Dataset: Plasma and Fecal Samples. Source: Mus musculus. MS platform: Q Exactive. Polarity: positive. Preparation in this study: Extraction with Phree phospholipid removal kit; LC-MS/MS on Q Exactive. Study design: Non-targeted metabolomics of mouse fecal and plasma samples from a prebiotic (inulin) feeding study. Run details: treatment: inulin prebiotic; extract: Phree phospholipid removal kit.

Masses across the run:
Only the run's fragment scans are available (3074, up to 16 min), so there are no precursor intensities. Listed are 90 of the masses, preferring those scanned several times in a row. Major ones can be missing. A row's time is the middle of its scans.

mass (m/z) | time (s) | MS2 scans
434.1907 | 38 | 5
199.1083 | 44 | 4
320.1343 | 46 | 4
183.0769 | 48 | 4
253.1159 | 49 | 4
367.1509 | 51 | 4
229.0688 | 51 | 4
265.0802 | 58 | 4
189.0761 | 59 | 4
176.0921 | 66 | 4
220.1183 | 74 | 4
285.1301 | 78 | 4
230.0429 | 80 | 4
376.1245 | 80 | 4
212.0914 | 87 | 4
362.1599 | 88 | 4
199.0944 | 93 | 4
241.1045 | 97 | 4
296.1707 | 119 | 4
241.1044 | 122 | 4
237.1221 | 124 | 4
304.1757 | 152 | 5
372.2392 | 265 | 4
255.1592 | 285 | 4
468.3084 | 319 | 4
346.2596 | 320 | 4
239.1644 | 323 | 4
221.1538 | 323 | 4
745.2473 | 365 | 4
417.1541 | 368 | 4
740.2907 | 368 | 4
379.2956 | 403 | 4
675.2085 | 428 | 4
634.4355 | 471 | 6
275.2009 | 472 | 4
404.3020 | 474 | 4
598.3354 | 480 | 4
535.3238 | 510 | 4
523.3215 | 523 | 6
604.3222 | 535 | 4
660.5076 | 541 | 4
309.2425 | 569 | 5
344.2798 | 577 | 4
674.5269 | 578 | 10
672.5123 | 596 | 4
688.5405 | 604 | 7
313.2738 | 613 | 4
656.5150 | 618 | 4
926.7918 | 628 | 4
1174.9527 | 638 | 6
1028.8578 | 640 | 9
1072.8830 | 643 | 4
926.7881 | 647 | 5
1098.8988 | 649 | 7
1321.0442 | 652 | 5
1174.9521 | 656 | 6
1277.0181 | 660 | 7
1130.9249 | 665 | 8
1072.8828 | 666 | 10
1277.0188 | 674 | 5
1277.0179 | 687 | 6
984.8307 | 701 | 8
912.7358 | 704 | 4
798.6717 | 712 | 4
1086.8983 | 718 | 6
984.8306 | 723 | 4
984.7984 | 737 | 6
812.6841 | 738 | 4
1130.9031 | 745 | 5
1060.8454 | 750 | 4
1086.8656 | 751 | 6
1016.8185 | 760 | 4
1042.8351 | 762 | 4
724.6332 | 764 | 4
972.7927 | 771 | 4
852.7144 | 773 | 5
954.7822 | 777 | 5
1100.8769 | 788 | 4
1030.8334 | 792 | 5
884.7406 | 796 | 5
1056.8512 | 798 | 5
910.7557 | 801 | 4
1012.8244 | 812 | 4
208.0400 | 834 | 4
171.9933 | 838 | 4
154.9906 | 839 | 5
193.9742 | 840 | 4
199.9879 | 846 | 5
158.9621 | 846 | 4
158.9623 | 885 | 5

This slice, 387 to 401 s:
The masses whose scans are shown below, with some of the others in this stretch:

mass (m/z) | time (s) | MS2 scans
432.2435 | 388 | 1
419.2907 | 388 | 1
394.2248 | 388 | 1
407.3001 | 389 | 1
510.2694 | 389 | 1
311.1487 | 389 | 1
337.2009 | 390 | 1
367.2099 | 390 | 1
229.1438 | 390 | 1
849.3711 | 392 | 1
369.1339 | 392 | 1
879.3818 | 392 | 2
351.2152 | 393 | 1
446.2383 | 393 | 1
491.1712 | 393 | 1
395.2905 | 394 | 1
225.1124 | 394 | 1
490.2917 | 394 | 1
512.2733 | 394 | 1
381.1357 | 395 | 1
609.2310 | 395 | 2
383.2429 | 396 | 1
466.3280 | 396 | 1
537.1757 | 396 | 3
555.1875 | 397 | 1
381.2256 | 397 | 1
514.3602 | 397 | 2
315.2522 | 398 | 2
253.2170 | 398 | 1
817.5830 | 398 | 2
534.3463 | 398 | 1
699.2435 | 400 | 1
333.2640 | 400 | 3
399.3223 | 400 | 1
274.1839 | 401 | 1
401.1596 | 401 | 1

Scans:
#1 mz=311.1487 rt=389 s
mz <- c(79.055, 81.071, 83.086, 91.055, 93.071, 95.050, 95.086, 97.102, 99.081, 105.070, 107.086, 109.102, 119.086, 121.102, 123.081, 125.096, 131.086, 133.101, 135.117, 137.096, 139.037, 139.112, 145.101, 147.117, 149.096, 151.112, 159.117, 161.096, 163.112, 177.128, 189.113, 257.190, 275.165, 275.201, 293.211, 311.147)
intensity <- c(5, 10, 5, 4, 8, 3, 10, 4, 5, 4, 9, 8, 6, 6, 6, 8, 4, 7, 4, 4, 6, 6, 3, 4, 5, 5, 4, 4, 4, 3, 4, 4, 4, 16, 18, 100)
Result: Neutral losses: C6H10O5 to 149.096, C6H8O6 to 135.117, C6H12O6 to 131.086. Low-mass fragments fit 159.117 C12H15+, 149.096 C10H13O+, 147.117 C11H15+, 145.101 C11H13+, 139.112 C9H15O+, 137.096 C9H13O+, 135.117 C10H15+, 133.101 C10H13+, 131.086 C10H11+, 125.096 C8H13O+, 123.081 C8H11O+, 121.102 C9H13+, 119.086 C9H11+, 109.102 C8H13+, 107.086 C8H11+, 105.070 C8H9+, 99.081 C6H11O+, 97.102 C7H13+, 95.086 C7H11+, 95.050 C6H7O+, 93.071 C7H9+, 91.055 C7H7+, 83.086 C6H11+, 81.071 C6H9+, 79.055 C6H7+. Often a marker: 91.055 (benzyl or tropylium); isomers are possible. Formula: undetermined. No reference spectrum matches.

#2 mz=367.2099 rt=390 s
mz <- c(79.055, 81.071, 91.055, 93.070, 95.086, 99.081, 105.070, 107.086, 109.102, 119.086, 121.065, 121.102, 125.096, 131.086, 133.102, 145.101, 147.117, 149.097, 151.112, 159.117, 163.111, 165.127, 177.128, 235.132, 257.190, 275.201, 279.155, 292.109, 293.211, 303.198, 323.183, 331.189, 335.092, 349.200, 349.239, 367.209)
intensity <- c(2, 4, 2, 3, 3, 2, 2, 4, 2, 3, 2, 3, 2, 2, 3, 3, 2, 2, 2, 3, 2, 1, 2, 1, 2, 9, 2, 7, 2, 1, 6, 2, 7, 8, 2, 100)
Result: Neutral losses: H2O to 349.200, 2 H2O to 331.189, C2H2O3 to 293.211. Low-mass fragments fit 159.117 C12H15+, 149.097 C10H13O+, 147.117 C11H15+, 145.101 C11H13+, 133.102 C10H13+, 131.086 C10H11+, 125.096 C8H13O+, 121.102 C9H13+, 119.086 C9H11+, 109.102 C8H13+, 107.086 C8H11+, 105.070 C8H9+, 99.081 C6H11O+, 95.086 C7H11+, 93.070 C7H9+, 91.055 C7H7+, 81.071 C6H9+, 79.055 C6H7+. Often a marker: 91.055 (benzyl or tropylium); isomers are possible. Formula: undetermined. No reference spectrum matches.

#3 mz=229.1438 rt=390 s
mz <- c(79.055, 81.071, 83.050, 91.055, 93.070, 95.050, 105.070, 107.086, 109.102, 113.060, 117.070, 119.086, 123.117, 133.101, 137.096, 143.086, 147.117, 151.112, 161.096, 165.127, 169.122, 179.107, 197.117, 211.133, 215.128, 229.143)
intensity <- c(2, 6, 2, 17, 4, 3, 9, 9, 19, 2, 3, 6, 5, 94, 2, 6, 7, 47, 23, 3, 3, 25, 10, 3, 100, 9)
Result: C12H21O4+; most likely C12H20O4 as [M+H]+. No structure assigned. (p = 0.99).
Peak assignments:
  m/z 81.071 C6H9+
  m/z 91.055 C7H7+
  m/z 93.070 C7H9+
  m/z 105.070 C8H9+
  m/z 107.086 C8H11+
  m/z 109.102 C8H13+
  m/z 119.086 C9H11+
  m/z 123.117 C9H15+
  m/z 133.101 C10H13+
  m/z 143.086 C11H11+
  m/z 147.117 C11H15+
  m/z 151.112 C10H15O+
  m/z 161.096 C11H13O+
  m/z 179.107 C11H15O2+
  m/z 197.117 C11H17O3+
  m/z 215.128 C11H19O4+
  m/z 229.143 C12H21O4+ (precursor)

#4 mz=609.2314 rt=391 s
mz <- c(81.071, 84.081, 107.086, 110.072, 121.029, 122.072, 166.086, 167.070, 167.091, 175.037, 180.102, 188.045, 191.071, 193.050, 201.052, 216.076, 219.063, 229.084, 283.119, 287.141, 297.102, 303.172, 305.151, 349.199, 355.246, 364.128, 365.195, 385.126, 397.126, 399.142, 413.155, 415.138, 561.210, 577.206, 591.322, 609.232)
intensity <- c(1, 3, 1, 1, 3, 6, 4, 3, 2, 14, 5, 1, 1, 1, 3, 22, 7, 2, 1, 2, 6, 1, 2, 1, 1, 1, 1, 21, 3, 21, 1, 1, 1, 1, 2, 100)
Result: Low-mass fragments fit 122.072 C6H8N3+, 107.086 C8H11+, 84.081 C5H10N+, 81.071 C6H9+. Formula: undetermined. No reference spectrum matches.

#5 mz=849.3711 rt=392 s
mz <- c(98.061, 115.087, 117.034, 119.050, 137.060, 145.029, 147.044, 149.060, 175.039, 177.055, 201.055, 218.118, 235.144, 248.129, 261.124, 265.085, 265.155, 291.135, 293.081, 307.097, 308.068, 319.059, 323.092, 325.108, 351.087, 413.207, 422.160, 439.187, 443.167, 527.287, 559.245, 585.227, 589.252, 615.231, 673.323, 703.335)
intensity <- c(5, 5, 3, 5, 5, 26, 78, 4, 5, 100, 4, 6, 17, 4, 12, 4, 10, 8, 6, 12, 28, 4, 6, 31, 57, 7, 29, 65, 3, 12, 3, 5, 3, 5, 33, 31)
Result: C47H53N4O11+; most likely C47H52N4O11 as [M+H]+. No structure assigned. (p = 0.84).
Peak assignments:
  m/z 98.061 C5H8NO+
  m/z 115.087 C5H11N2O+
  m/z 119.050 C8H7O+
  m/z 137.060 C8H9O2+
  m/z 145.029 C9H5O2+
  m/z 147.044 C9H7O2+
  m/z 175.039 C10H7O3+
  m/z 177.055 C10H9O3+
  m/z 201.055 C12H9O3+
  m/z 218.118 C13H16NO2+
  m/z 235.144 C13H19N2O2+
  m/z 248.129 C14H18NO3+
  m/z 261.124 C14H17N2O3+
  m/z 265.155 C14H21N2O3+
  m/z 291.135 C15H19N2O4+
  m/z 293.081 C18H13O4+
  m/z 307.097 C19H15O4+
  m/z 308.068 C16H10N3O4+
  m/z 323.092 C19H15O5+
  m/z 351.087 C20H15O6+
  m/z 413.207 C23H29N2O5+
  m/z 422.160 C24H24NO6+
  m/z 439.187 C24H27N2O6+
  m/z 615.231 C29H35N4O11+
  m/z 673.323 C37H45N4O8+
  m/z 703.335 C38H47N4O9+

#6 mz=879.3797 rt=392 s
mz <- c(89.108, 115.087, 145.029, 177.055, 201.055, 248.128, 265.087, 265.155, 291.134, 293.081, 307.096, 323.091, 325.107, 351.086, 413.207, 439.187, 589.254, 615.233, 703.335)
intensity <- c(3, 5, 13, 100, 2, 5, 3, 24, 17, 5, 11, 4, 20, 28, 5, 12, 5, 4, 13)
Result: C48H55N4O12+; most likely C48H54N4O12 as [M+H]+. No structure assigned. (p = 0.88).
Peak assignments:
  m/z 115.087 C5H11N2O+
  m/z 145.029 C9H5O2+
  m/z 177.055 C10H9O3+
  m/z 248.128 C14H18NO3+
  m/z 265.155 C14H21N2O3+
  m/z 291.134 C15H19N2O4+
  m/z 293.081 C18H13O4+
  m/z 307.096 C19H15O4+
  m/z 323.091 C19H15O5+
  m/z 325.107 C19H17O5+
  m/z 351.086 C20H15O6+
  m/z 413.207 C23H29N2O5+
  m/z 439.187 C24H27N2O6+
  m/z 703.335 C38H47N4O9+

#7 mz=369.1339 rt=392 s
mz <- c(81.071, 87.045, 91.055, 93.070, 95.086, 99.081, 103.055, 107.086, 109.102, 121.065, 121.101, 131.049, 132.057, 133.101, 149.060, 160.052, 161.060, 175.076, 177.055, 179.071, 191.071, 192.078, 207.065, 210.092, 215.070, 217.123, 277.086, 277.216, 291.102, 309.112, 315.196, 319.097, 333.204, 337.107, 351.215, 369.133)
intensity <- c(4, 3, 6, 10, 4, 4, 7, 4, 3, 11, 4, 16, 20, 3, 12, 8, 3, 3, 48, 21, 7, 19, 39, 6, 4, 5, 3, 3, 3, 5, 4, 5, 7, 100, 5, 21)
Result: Composition C21H21O6+; not identified further. (p = 0.98).
Peak assignments:
  m/z 91.055 C7H7+
  m/z 93.070 C7H9+
  m/z 95.086 C7H11+
  m/z 99.081 C6H11O+
  m/z 103.055 C8H7+
  m/z 121.065 C8H9O+
  m/z 121.101 C9H13+
  m/z 131.049 C9H7O+
  m/z 132.057 C9H8O+•
  m/z 149.060 C9H9O2+
  m/z 177.055 C10H9O3+
  m/z 179.071 C10H11O3+
  m/z 191.071 C11H11O3+
  m/z 192.078 C11H12O3+•
  m/z 207.065 C11H11O4+
  m/z 215.070 C13H11O3+
  m/z 217.123 C14H17O2+
  m/z 309.112 C19H17O4+
  m/z 319.097 C20H15O4+
  m/z 337.107 C20H17O5+
  m/z 369.133 C21H21O6+ (precursor)

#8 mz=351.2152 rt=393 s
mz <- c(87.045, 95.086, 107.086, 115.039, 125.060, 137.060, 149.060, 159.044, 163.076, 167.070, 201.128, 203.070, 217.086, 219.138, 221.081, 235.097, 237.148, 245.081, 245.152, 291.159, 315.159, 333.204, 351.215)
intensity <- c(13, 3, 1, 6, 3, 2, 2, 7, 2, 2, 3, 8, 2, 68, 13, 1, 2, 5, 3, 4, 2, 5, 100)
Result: Ranked ion formulas (unconfirmed): C20H31O5+ 0.61. Assuming C20H31O5+: peaks explained: 291.159 C17H23O4+, 221.081 C12H13O4+, 219.138 C14H19O2+, 159.044 C10H7O2+, 125.060 C7H9O2+, 115.039 C5H7O3+, 95.086 C7H11+, 87.045 C4H7O2+. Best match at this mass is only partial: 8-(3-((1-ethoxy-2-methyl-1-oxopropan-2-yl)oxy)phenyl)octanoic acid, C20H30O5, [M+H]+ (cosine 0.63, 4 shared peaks).

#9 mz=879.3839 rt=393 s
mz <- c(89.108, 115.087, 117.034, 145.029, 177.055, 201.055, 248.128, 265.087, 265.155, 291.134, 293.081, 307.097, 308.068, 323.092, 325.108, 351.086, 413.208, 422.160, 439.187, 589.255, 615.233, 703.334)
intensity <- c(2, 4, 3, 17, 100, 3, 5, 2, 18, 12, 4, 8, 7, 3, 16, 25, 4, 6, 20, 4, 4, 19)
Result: C48H55N4O12+; most likely C48H54N4O12 as [M+H]+. No structure assigned. (p = 0.87).
Peak assignments:
  m/z 145.029 C9H5O2+
  m/z 177.055 C10H9O3+
  m/z 248.128 C14H18NO3+
  m/z 265.155 C14H21N2O3+
  m/z 291.134 C15H19N2O4+
  m/z 293.081 C18H13O4+
  m/z 307.097 C19H15O4+
  m/z 308.068 C16H10N3O4+
  m/z 325.108 C19H17O5+
  m/z 351.086 C20H15O6+
  m/z 413.208 C23H29N2O5+
  m/z 422.160 C24H24NO6+
  m/z 439.187 C24H27N2O6+
  m/z 703.334 C38H47N4O9+

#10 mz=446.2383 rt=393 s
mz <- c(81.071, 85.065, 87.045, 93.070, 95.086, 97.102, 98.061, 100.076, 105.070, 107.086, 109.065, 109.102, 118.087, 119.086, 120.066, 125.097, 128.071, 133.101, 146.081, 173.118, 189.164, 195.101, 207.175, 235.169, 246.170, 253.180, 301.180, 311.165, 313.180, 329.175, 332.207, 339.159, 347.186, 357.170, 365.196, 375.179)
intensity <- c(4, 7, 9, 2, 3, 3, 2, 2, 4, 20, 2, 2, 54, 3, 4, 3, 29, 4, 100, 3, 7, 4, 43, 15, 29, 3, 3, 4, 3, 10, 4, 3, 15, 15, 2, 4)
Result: Ranked ion formulas (unconfirmed): C21H36NO9+ 0.83. Assuming C21H36NO9+: fragments: 357.170 C21H25O5+, 347.186 C20H27O5+, 329.175 C20H25O4+, 311.165 C20H23O3+, 246.170 C12H24NO4+, 235.169 C15H23O2+, 207.175 C14H23O+, 189.164 C14H21+, 133.101 C10H13+, 107.086 C8H11+, 105.070 C8H9+, 87.045 C4H7O2+, 85.065 C5H9O+. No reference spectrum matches.

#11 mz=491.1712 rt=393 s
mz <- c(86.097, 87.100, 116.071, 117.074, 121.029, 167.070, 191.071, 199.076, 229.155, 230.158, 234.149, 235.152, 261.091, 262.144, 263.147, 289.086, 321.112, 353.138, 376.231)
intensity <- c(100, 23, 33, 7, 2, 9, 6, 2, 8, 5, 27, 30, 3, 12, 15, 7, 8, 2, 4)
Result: Low-mass fragments fit 116.071 C5H10NO2+, 86.097 C5H12N+. Often a marker: 86.097 (leucine or isoleucine immonium); isomers are possible. Formula: undetermined. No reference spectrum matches.

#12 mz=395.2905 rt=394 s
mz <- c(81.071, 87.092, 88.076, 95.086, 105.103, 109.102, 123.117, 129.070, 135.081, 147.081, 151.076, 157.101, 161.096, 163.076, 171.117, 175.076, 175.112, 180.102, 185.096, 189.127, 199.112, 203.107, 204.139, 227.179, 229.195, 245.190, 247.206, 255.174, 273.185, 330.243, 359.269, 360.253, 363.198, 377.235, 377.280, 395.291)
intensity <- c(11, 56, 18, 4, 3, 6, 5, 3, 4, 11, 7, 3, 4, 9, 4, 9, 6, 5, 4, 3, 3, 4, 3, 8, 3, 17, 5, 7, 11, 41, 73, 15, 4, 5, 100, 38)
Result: C22H39N2O4+; most likely C22H38N2O4 as [M+H]+. No structure assigned. (p = 0.80).
Peak assignments:
  m/z 81.071 C6H9+
  m/z 87.092 C4H11N2+
  m/z 88.076 C4H10NO+
  m/z 95.086 C7H11+
  m/z 109.102 C8H13+
  m/z 123.117 C9H15+
  m/z 147.081 C10H11O+
  m/z 151.076 C9H11O2+
  m/z 161.096 C11H13O+
  m/z 163.076 C10H11O2+
  m/z 171.117 C13H15+
  m/z 175.076 C11H11O2+
  m/z 175.112 C12H15O+
  m/z 180.102 C10H14NO2+
  m/z 203.107 C13H15O2+
  m/z 245.190 C17H25O+
  m/z 247.206 C17H27O+
  m/z 330.243 C21H32NO2+
  m/z 359.269 C22H35N2O2+
  m/z 360.253 C22H34NO3+
  m/z 377.280 C22H37N2O3+
  m/z 395.291 C22H39N2O4+ (precursor)

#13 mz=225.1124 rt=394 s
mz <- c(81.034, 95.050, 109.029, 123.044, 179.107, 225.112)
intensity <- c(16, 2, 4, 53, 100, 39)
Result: C12H17O4+; most likely C12H16O4 as [M+H]+. No structure assigned. (p = 0.98).
Peak assignments:
  m/z 81.034 C5H5O+
  m/z 123.044 C7H7O2+
  m/z 179.107 C11H15O2+
  m/z 225.112 C12H17O4+ (precursor)

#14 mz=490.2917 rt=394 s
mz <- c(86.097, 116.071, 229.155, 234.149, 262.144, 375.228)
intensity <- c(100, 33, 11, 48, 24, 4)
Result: C26H40N3O6+; most likely C26H39N3O6 as [M+H]+. No structure assigned. (p = 0.86). Class: Carboxylic acids and derivatives.
Peak assignments:
  m/z 86.097 C5H12N+
  m/z 116.071 C5H10NO2+
  m/z 229.155 C11H21N2O3+
  m/z 234.149 C14H20NO2+
  m/z 262.144 C15H20NO3+

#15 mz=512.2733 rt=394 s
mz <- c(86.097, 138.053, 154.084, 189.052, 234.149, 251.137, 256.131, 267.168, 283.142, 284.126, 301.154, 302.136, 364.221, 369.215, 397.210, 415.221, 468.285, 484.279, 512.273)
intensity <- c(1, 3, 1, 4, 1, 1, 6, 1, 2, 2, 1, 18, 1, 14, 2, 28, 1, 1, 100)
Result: Elutes with scan 14, and the two masses fit one molecule, C26H39N3O6, as [M+H]+ there and [M+Na]+ here. So this ion is probably C26H39N3NaO6+.
Peak assignments:
  m/z 86.097 C5H12N+
  m/z 138.053 C5H9NNaO2+
  m/z 154.084 C6H13NNaO2+
  m/z 189.052 C9H10NaO3+
  m/z 251.137 C11H20N2NaO3+
  m/z 283.142 C15H20N2NaO2+
  m/z 369.215 C20H30N2NaO3+
  m/z 397.210 C21H30N2NaO4+
  m/z 415.221 C21H32N2NaO5+
  m/z 484.279 C25H39N3NaO5+
  m/z 512.273 C26H39N3NaO6+ (precursor)

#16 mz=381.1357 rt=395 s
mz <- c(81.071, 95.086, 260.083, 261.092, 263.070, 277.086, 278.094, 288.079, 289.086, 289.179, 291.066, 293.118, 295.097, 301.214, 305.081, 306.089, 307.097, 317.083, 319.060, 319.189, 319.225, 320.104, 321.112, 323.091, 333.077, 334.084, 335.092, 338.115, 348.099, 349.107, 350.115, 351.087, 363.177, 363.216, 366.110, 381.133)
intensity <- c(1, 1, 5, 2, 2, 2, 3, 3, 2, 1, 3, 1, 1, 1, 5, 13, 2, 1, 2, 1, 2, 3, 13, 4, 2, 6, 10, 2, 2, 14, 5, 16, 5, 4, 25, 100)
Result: Composition C22H21O6+; not identified further. (p = 0.99).
Peak assignments:
  m/z 81.071 C6H9+
  m/z 95.086 C7H11+
  m/z 260.083 C18H12O2+•
  m/z 261.092 C18H13O2+
  m/z 263.070 C17H11O3+
  m/z 277.086 C18H13O3+
  m/z 278.094 C18H14O3+•
  m/z 288.079 C19H12O3+•
  m/z 289.086 C19H13O3+
  m/z 291.066 C18H11O4+
  m/z 293.118 C19H17O3+
  m/z 295.097 C18H15O4+
  m/z 305.081 C19H13O4+
  m/z 306.089 C19H14O4+•
  m/z 307.097 C19H15O4+
  m/z 317.083 C20H13O4+
  m/z 319.060 C19H11O5+
  m/z 320.104 C20H16O4+•
  m/z 321.112 C20H17O4+
  m/z 323.091 C19H15O5+
  m/z 333.077 C20H13O5+
  m/z 334.084 C20H14O5+•
  m/z 335.092 C20H15O5+
  m/z 349.107 C21H17O5+
  m/z 350.115 C21H18O5+•
  m/z 351.087 C20H15O6+
  m/z 366.110 C21H18O6+•
  m/z 381.133 C22H21O6+ (precursor)

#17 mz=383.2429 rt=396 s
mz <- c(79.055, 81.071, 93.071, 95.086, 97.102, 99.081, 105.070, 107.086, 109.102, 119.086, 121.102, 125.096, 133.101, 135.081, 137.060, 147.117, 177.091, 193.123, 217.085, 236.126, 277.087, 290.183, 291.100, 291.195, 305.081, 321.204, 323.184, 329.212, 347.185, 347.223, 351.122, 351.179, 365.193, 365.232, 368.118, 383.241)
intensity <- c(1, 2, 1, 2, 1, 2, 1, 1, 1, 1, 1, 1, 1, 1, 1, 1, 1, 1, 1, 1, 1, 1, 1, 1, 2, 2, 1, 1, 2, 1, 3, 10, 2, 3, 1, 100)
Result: Neutral losses: H2O to 365.232, 2 H2O to 347.223, 3 H2O to 329.212. Low-mass fragments fit 147.117 C11H15+, 133.101 C10H13+, 125.096 C8H13O+, 121.102 C9H13+, 119.086 C9H11+, 109.102 C8H13+, 107.086 C8H11+, 105.070 C8H9+, 99.081 C6H11O+, 97.102 C7H13+, 95.086 C7H11+, 93.071 C7H9+, 81.071 C6H9+, 79.055 C6H7+. Formula: undetermined. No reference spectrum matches.

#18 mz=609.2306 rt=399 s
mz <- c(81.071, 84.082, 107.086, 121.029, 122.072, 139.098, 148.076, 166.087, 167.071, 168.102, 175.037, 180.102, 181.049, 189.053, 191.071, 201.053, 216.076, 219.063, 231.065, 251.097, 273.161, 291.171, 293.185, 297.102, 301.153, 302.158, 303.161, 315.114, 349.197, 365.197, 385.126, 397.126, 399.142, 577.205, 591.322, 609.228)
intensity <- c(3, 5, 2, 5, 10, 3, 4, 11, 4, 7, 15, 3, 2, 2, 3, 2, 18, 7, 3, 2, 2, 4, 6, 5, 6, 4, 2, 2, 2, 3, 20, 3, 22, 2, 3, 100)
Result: Neutral losses: CH4O to 577.205. Low-mass fragments fit 139.098 C6H11N4+, 122.072 C6H8N3+, 107.086 C8H11+, 84.082 C5H10N+, 81.071 C6H9+. Often a marker: 84.082 (lysine or pipecolate immonium); isomers are possible. Formula: undetermined. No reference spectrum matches.

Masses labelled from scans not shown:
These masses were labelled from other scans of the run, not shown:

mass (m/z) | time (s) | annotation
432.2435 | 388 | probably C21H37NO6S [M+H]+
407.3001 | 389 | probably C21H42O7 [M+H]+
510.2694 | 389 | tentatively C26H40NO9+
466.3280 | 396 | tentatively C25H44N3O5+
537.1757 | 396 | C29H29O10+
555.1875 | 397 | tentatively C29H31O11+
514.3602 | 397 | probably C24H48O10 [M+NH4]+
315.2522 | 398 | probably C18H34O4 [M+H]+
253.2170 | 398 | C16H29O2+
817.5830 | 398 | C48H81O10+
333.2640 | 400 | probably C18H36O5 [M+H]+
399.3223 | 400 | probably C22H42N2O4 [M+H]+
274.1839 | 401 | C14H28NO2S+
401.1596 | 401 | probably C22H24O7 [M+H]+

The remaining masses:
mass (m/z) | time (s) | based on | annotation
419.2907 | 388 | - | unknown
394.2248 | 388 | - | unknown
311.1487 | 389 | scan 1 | unknown
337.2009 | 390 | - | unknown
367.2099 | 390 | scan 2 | unknown
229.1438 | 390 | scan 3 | probably C12H20O4 [M+H]+
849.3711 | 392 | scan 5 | probably C47H52N4O11 [M+H]+
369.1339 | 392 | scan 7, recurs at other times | C21H21O6+ (perhaps background, or a peak's tail)
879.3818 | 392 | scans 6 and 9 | probably C48H54N4O12 [M+H]+
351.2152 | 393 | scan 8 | unknown
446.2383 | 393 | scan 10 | unknown
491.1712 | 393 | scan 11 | unknown
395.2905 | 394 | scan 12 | probably C22H38N2O4 [M+H]+
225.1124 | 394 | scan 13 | probably C12H16O4 [M+H]+
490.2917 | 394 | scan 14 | probably C26H39N3O6 [M+H]+
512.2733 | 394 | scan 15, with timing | probably [M+Na]+ of the molecule that gives 490.2917 (C26H39N3O6)
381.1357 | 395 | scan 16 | C22H21O6+
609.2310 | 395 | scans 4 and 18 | unknown
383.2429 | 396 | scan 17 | unknown
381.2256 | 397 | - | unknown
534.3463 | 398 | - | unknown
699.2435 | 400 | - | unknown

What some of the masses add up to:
- At 394 s, 2 masses probably come from one molecule, C26H39N3O6: 490.2917 [M+H]+ and 512.2733 [M+Na]+.